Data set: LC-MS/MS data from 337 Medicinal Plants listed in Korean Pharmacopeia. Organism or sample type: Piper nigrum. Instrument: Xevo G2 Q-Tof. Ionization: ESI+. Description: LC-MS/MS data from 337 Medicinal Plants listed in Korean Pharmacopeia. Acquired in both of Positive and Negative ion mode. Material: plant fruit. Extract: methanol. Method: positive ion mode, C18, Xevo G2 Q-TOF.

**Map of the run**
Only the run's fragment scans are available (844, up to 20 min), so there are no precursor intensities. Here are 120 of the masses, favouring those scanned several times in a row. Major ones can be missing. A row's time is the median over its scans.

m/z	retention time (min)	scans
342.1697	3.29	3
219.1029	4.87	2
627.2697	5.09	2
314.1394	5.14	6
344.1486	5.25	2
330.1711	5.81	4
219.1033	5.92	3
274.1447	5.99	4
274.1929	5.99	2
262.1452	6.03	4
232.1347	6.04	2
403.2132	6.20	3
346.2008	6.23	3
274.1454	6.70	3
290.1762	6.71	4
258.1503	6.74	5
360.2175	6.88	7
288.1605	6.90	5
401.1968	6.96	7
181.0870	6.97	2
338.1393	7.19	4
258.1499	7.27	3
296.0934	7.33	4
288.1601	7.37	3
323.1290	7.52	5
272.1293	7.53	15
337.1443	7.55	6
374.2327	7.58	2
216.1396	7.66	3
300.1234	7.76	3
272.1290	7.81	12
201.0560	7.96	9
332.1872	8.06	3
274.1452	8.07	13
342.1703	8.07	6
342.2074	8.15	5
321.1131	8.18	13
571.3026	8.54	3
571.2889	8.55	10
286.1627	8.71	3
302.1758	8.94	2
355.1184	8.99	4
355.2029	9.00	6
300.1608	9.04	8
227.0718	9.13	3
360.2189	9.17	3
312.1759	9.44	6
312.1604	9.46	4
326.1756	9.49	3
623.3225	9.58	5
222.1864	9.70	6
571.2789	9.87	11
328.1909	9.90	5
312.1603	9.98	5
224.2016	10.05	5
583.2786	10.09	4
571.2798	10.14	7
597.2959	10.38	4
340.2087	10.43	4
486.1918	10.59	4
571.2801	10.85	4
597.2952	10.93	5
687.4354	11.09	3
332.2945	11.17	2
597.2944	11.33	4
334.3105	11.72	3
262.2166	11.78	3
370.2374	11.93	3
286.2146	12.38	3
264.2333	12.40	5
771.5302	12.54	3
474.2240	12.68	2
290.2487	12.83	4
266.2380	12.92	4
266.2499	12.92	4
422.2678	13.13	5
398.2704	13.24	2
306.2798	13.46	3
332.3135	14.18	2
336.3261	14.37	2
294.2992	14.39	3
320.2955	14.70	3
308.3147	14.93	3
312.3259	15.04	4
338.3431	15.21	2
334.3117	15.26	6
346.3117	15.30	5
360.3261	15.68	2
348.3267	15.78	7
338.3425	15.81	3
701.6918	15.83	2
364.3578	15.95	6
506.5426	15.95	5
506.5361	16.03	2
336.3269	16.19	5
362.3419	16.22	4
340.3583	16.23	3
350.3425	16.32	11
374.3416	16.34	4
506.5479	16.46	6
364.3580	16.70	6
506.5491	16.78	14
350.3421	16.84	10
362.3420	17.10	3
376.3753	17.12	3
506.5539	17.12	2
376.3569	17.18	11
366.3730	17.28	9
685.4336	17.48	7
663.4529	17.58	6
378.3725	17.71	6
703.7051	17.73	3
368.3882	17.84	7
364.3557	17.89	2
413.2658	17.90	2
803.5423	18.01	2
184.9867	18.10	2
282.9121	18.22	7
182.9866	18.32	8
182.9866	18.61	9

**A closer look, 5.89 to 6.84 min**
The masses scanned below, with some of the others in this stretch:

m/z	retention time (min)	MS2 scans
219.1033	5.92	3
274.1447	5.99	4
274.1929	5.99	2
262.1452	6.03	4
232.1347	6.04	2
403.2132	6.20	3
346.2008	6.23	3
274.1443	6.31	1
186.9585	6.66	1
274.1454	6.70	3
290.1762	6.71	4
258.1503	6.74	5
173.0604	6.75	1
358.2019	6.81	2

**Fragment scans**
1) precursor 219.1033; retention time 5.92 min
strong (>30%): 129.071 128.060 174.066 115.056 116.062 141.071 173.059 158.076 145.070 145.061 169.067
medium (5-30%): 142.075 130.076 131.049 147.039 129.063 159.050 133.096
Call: Small ions: 141.071 C11H9+, 129.071 C10H9+, 115.056 C9H7+.

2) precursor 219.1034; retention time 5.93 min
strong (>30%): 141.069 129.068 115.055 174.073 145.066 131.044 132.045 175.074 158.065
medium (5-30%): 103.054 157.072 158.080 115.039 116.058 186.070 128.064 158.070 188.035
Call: Small ions: 115.055 C9H7+.

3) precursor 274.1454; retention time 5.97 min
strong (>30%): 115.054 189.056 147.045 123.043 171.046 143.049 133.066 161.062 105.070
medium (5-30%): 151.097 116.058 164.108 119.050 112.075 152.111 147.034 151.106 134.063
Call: [M+H]+ of C16H19NO3; a weak lead is O=C(C=CC=Cc1ccc(O)c(O)c1)N1CCCCC1 or something close to it. Estimated probability 0.51.
Possible structures for C16H19NO3 [M+H]+ (probability):
- O=C(C=CC=Cc1ccc(O)c(O)c1)N1CCCCC1: 0.45
- O=C(C=CC=Cc1cccc(O)c1O)N1CCCCC1 (in silico): 0.03
- something else: 0.52
Assigned peaks:
- 189.056 = C11H9O3+ loss of C5H11N
- 171.046 = C11H7O2+
- 164.108 = C10H14NO+
- 147.045 = C9H7O2+
- 133.066 = C9H9O+
- 119.050 = C8H7O+
- 115.054 = C9H7+
- 105.070 = C8H9+

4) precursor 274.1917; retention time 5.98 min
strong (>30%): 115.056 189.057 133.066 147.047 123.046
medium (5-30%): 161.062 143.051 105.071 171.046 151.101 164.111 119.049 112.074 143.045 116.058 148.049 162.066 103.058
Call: Small ions: 105.071 C8H9+.

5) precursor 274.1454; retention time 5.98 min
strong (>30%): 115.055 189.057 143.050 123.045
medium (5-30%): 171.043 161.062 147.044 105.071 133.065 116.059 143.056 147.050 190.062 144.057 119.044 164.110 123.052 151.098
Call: Ion formula C16H20NO3+; adduct and structure open. Estimated probability 1.00.
Assigned peaks:
- 189.057 = C11H9O3+ loss of C5H11N
- 161.062 = C10H9O2+
- 147.044 = C9H7O2+
- 143.050 = C10H7O+
- 133.065 = C9H9O+
- 123.045 = C7H7O2+
- 115.055 = C9H7+
- 105.071 = C8H9+

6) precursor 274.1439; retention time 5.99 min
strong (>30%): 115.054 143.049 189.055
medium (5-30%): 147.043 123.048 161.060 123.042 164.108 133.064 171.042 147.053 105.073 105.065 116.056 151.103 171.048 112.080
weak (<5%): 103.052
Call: Likely formula C16H19NO3 ([M+H]+, ion C16H20NO3+). A better scan would help confirm this. Estimated probability 0.89.
Possible structures for C16H19NO3 [M+H]+ (probability):
- O=C(C=CC=Cc1ccc(O)c(O)c1)N1CCCCC1: 0.18
- something else: 0.82
Assigned peaks:
- 189.055 = C11H9O3+ loss of C5H11N
- 164.108 = C10H14NO+
- 161.060 = C10H9O2+
- 143.049 = C10H7O+
- 115.054 = C9H7+

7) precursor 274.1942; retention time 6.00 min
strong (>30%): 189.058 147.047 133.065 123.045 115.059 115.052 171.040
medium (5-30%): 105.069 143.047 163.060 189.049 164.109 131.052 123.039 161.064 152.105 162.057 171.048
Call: Not annotated.

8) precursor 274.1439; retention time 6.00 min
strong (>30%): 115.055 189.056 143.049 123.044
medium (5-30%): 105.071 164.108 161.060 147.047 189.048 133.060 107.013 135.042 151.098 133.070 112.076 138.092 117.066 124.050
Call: Likely formula C16H19NO3 ([M+H]+, ion C16H20NO3+). Estimated probability 0.96.
Possible structures for C16H19NO3 [M+H]+ (probability):
- O=C(C=CC=Cc1ccc(O)c(O)c1)N1CCCCC1: 0.20
- something else: 0.80
Assigned peaks:
- 189.056 = C11H9O3+ loss of C5H11N
- 164.108 = C10H14NO+
- 161.060 = C10H9O2+
- 143.049 = C10H7O+
- 138.092 = C8H12NO+
- 123.044 = C7H7O2+
- 115.055 = C9H7+
- 112.076 = C6H10NO+
- 105.071 = C8H9+

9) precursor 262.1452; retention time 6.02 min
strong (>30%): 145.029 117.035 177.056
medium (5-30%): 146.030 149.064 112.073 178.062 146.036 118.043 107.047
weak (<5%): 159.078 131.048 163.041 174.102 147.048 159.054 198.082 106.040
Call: Ion formula C15H20NO3+; adduct and structure open. Estimated probability 1.00. Class: Cinnamic acids and derivatives.
Assigned peaks:
- 177.056 = C10H9O3+ loss of C5H11N
- 145.029 = C9H5O2+
- 117.035 = C8H5O+

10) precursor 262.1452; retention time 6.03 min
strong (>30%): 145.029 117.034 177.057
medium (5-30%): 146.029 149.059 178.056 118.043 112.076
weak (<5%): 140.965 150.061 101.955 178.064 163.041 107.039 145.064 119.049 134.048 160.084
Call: Ion formula C15H20NO3+; adduct and structure open. Estimated probability 1.00. Class: Cinnamic acids and derivatives.
Assigned peaks:
- 177.057 = C10H9O3+ loss of C5H11N
- 145.029 = C9H5O2+
- 117.034 = C8H5O+
- 112.076 = C6H10NO+

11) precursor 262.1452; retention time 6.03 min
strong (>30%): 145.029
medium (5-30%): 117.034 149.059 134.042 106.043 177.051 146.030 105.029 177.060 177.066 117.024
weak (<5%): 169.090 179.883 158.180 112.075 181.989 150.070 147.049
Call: Candidate ion formulas, none certain: C15H20NO3+, score 0.70. Top candidate: [M+H]+ of C15H19NO3. Assuming C15H20NO3+: assigned product ions: 149.059 C9H9O2+, 145.029 C9H5O2+, 117.034 C8H5O+.

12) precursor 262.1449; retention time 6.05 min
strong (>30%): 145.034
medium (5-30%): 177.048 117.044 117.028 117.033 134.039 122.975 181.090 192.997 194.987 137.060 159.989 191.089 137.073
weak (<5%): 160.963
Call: Ion formula C15H20NO3+; adduct and structure open. A better scan would help confirm this. Much of the strong signal is not assigned to this ion.

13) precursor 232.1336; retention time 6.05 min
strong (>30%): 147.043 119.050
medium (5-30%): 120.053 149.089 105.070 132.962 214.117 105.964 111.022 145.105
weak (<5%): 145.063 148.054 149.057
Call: Best ion formula, uncertain: C14H18NO2+. This spectrum alone may not be enough to confirm it.

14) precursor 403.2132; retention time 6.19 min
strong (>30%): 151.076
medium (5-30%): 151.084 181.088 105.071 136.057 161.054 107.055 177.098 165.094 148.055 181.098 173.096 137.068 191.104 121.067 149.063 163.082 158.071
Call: Likely formula C23H30O6 ([M+H]+, ion C23H31O6+).

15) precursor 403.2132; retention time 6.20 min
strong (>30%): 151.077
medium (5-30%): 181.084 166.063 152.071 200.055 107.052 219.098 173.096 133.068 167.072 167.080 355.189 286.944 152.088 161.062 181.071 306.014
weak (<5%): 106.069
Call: Likely formula C23H30O6 ([M+H]+, ion C23H31O6+). Estimated probability 0.82.
Assigned peaks:
- 181.071 = C6H13O6+
- 167.072 = C9H11O3+
- 161.062 = C10H9O2+
- 151.077 = C9H11O2+

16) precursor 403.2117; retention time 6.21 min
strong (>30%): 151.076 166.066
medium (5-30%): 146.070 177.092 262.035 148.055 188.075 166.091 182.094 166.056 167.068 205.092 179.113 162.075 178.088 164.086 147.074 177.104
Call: Best ion formula, uncertain: C23H31O6+. A better scan would help confirm this. Much of the strong signal is not assigned to this ion.

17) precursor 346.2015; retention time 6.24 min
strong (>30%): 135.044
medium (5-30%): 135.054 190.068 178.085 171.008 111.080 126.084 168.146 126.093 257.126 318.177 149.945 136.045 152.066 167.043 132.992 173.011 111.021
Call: Best ion formula, uncertain: C20H28NO4+. Estimated probability 0.63.
Assigned peaks:
- 135.044 = C8H7O2+
- 126.093 = C7H12NO+
- 111.080 = C7H11O+

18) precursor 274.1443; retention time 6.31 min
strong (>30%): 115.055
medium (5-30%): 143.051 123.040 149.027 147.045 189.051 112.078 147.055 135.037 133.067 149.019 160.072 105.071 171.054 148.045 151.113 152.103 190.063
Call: Likely formula C16H19NO3 ([M+H]+, ion C16H20NO3+). Estimated probability 0.90.
Assigned peaks:
- 151.113 = C10H15O+
- 147.045 = C9H7O2+
- 143.051 = C10H7O+
- 133.067 = C9H9O+
- 115.055 = C9H7+
- 112.078 = C6H10NO+
- 105.071 = C8H9+

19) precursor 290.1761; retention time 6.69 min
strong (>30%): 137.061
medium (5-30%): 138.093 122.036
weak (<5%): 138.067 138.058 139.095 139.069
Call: Ion formula C17H24NO3+; adduct and structure open. Estimated probability 0.99. Class: Phenols.
Assigned peaks:
- 138.093 = C8H12NO+
- 137.061 = C8H9O2+

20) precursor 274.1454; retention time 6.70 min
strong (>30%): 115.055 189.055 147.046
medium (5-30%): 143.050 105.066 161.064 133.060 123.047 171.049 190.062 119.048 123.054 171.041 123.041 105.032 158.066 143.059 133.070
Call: Best ion formula, uncertain: C16H20NO3+. A better scan would help confirm this. Estimated probability 0.84.
Assigned peaks:
- 189.055 = C11H9O3+ loss of C5H11N
- 147.046 = C9H7O2+
- 143.050 = C10H7O+
- 115.055 = C9H7+

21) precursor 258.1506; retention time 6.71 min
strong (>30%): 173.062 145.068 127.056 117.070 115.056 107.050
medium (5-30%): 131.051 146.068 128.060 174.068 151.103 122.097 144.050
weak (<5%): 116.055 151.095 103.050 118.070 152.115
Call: Ion formula C16H20NO2+; adduct and structure open. Estimated probability 1.00.
Assigned peaks:
- 173.062 = C11H9O2+ loss of C5H11N
- 131.051 = C9H7O+
- 127.056 = C10H7+
- 122.097 = C8H12N+
- 117.070 = C9H9+
- 115.056 = C9H7+
- 107.050 = C7H7O+

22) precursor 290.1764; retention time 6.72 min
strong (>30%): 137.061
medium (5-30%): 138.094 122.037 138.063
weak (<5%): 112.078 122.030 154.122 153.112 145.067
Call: Ion formula C17H24NO3+; adduct and structure open. Estimated probability 0.99. Class: Phenols.
Assigned peaks:
- 138.094 = C8H12NO+
- 137.061 = C8H9O2+

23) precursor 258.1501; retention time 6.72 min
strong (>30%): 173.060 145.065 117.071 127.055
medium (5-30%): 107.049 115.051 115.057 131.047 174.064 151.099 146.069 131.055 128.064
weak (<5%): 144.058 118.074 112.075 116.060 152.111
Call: Ion formula C16H20NO2+; adduct and structure open. Estimated probability 0.98.
Assigned peaks:
- 173.060 = C11H9O2+ loss of C5H11N
- 145.065 = C10H9O+
- 127.055 = C10H7+
- 117.071 = C9H9+
- 107.049 = C7H7O+

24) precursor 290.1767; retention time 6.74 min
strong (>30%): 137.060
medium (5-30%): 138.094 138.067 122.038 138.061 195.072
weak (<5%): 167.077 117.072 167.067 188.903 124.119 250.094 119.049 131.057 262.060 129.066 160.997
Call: Ion formula C17H24NO3+; adduct and structure open. Estimated probability 0.99. Class: Phenols.
Assigned peaks:
- 138.094 = C8H12NO+
- 137.060 = C8H9O2+

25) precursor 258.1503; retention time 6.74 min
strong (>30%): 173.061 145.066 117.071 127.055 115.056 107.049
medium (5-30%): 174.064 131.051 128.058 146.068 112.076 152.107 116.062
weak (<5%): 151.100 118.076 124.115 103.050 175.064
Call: Ion formula C16H20NO2+; adduct and structure open. Estimated probability 1.00.
Assigned peaks:
- 173.061 = C11H9O2+ loss of C5H11N
- 152.107 = C9H14NO+
- 145.066 = C10H9O+
- 131.051 = C9H7O+
- 127.055 = C10H7+
- 117.071 = C9H9+
- 115.056 = C9H7+
- 112.076 = C6H10NO+
- 107.049 = C7H7O+

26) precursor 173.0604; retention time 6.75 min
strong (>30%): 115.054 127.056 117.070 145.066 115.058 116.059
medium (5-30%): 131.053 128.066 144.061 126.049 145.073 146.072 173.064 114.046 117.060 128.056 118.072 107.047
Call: Likely formula C11H8O2 ([M+H]+, ion C11H9O2+). Estimated probability 0.82.
Assigned peaks:
- 145.066 = C10H9O+ loss of CO
- 127.056 = C10H7+ loss of CH2O2
- 117.070 = C9H9+ loss of C2O2
- 115.054 = C9H7+ loss of C2H2O2

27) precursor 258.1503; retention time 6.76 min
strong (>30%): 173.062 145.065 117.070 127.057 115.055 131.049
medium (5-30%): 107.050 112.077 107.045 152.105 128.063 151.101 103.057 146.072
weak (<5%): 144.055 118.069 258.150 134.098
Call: Likely formula C16H19NO2 ([M+H]+, ion C16H20NO2+). Estimated probability 0.93.
Possible structures for C16H19NO2 [M+H]+ (probability):
- Coumaperine, O=C(C=CC=Cc1ccc(O)cc1)N1CCCCC1: 0.51
- 5-(3-hydroxyphenyl)-1-piperidin-1-ylpenta-2,4-dien-1-one, O=C(C=CC=Cc1cccc(O)c1)N1CCCCC1: 0.05
- something else: 0.44
Assigned peaks:
- 258.150 = precursor
- 173.062 = C11H9O2+ loss of C5H11N
- 145.065 = C10H9O+
- 134.098 = C9H12N+
- 131.049 = C9H7O+
- 117.070 = C9H9+
- 115.055 = C9H7+
- 112.077 = C6H10NO+
- 107.050 = C7H7O+

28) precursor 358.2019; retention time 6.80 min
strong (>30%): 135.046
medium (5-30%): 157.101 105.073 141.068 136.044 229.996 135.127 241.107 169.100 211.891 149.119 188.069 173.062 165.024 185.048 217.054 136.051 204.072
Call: Best ion formula, uncertain: C21H28NO4+. Estimated probability 0.61.
Assigned peaks:
- 173.062 = C11H9O2+
- 149.119 = C7H17O3+
- 135.046 = C8H7O2+

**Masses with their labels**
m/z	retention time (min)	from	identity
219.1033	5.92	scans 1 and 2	unassigned
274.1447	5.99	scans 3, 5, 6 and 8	tentatively O=C(C=CC=Cc1ccc(O)c(O)c1)N1CCCCC1 or an isomer, C16H19NO3 [M+H]+
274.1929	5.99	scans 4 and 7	unassigned
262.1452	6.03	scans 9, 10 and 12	C15H20NO3+
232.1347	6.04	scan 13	tentatively C14H18NO2+
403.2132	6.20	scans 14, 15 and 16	probably C23H30O6 [M+H]+
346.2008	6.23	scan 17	tentatively C20H28NO4+
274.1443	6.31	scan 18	probably C16H19NO3 [M+H]+
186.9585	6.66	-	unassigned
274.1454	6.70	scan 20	tentatively C16H20NO3+
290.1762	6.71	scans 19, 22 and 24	C17H24NO3+
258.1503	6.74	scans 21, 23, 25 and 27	probably C16H19NO2 [M+H]+
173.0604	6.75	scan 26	probably C11H8O2 [M+H]+
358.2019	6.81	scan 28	tentatively C21H28NO4+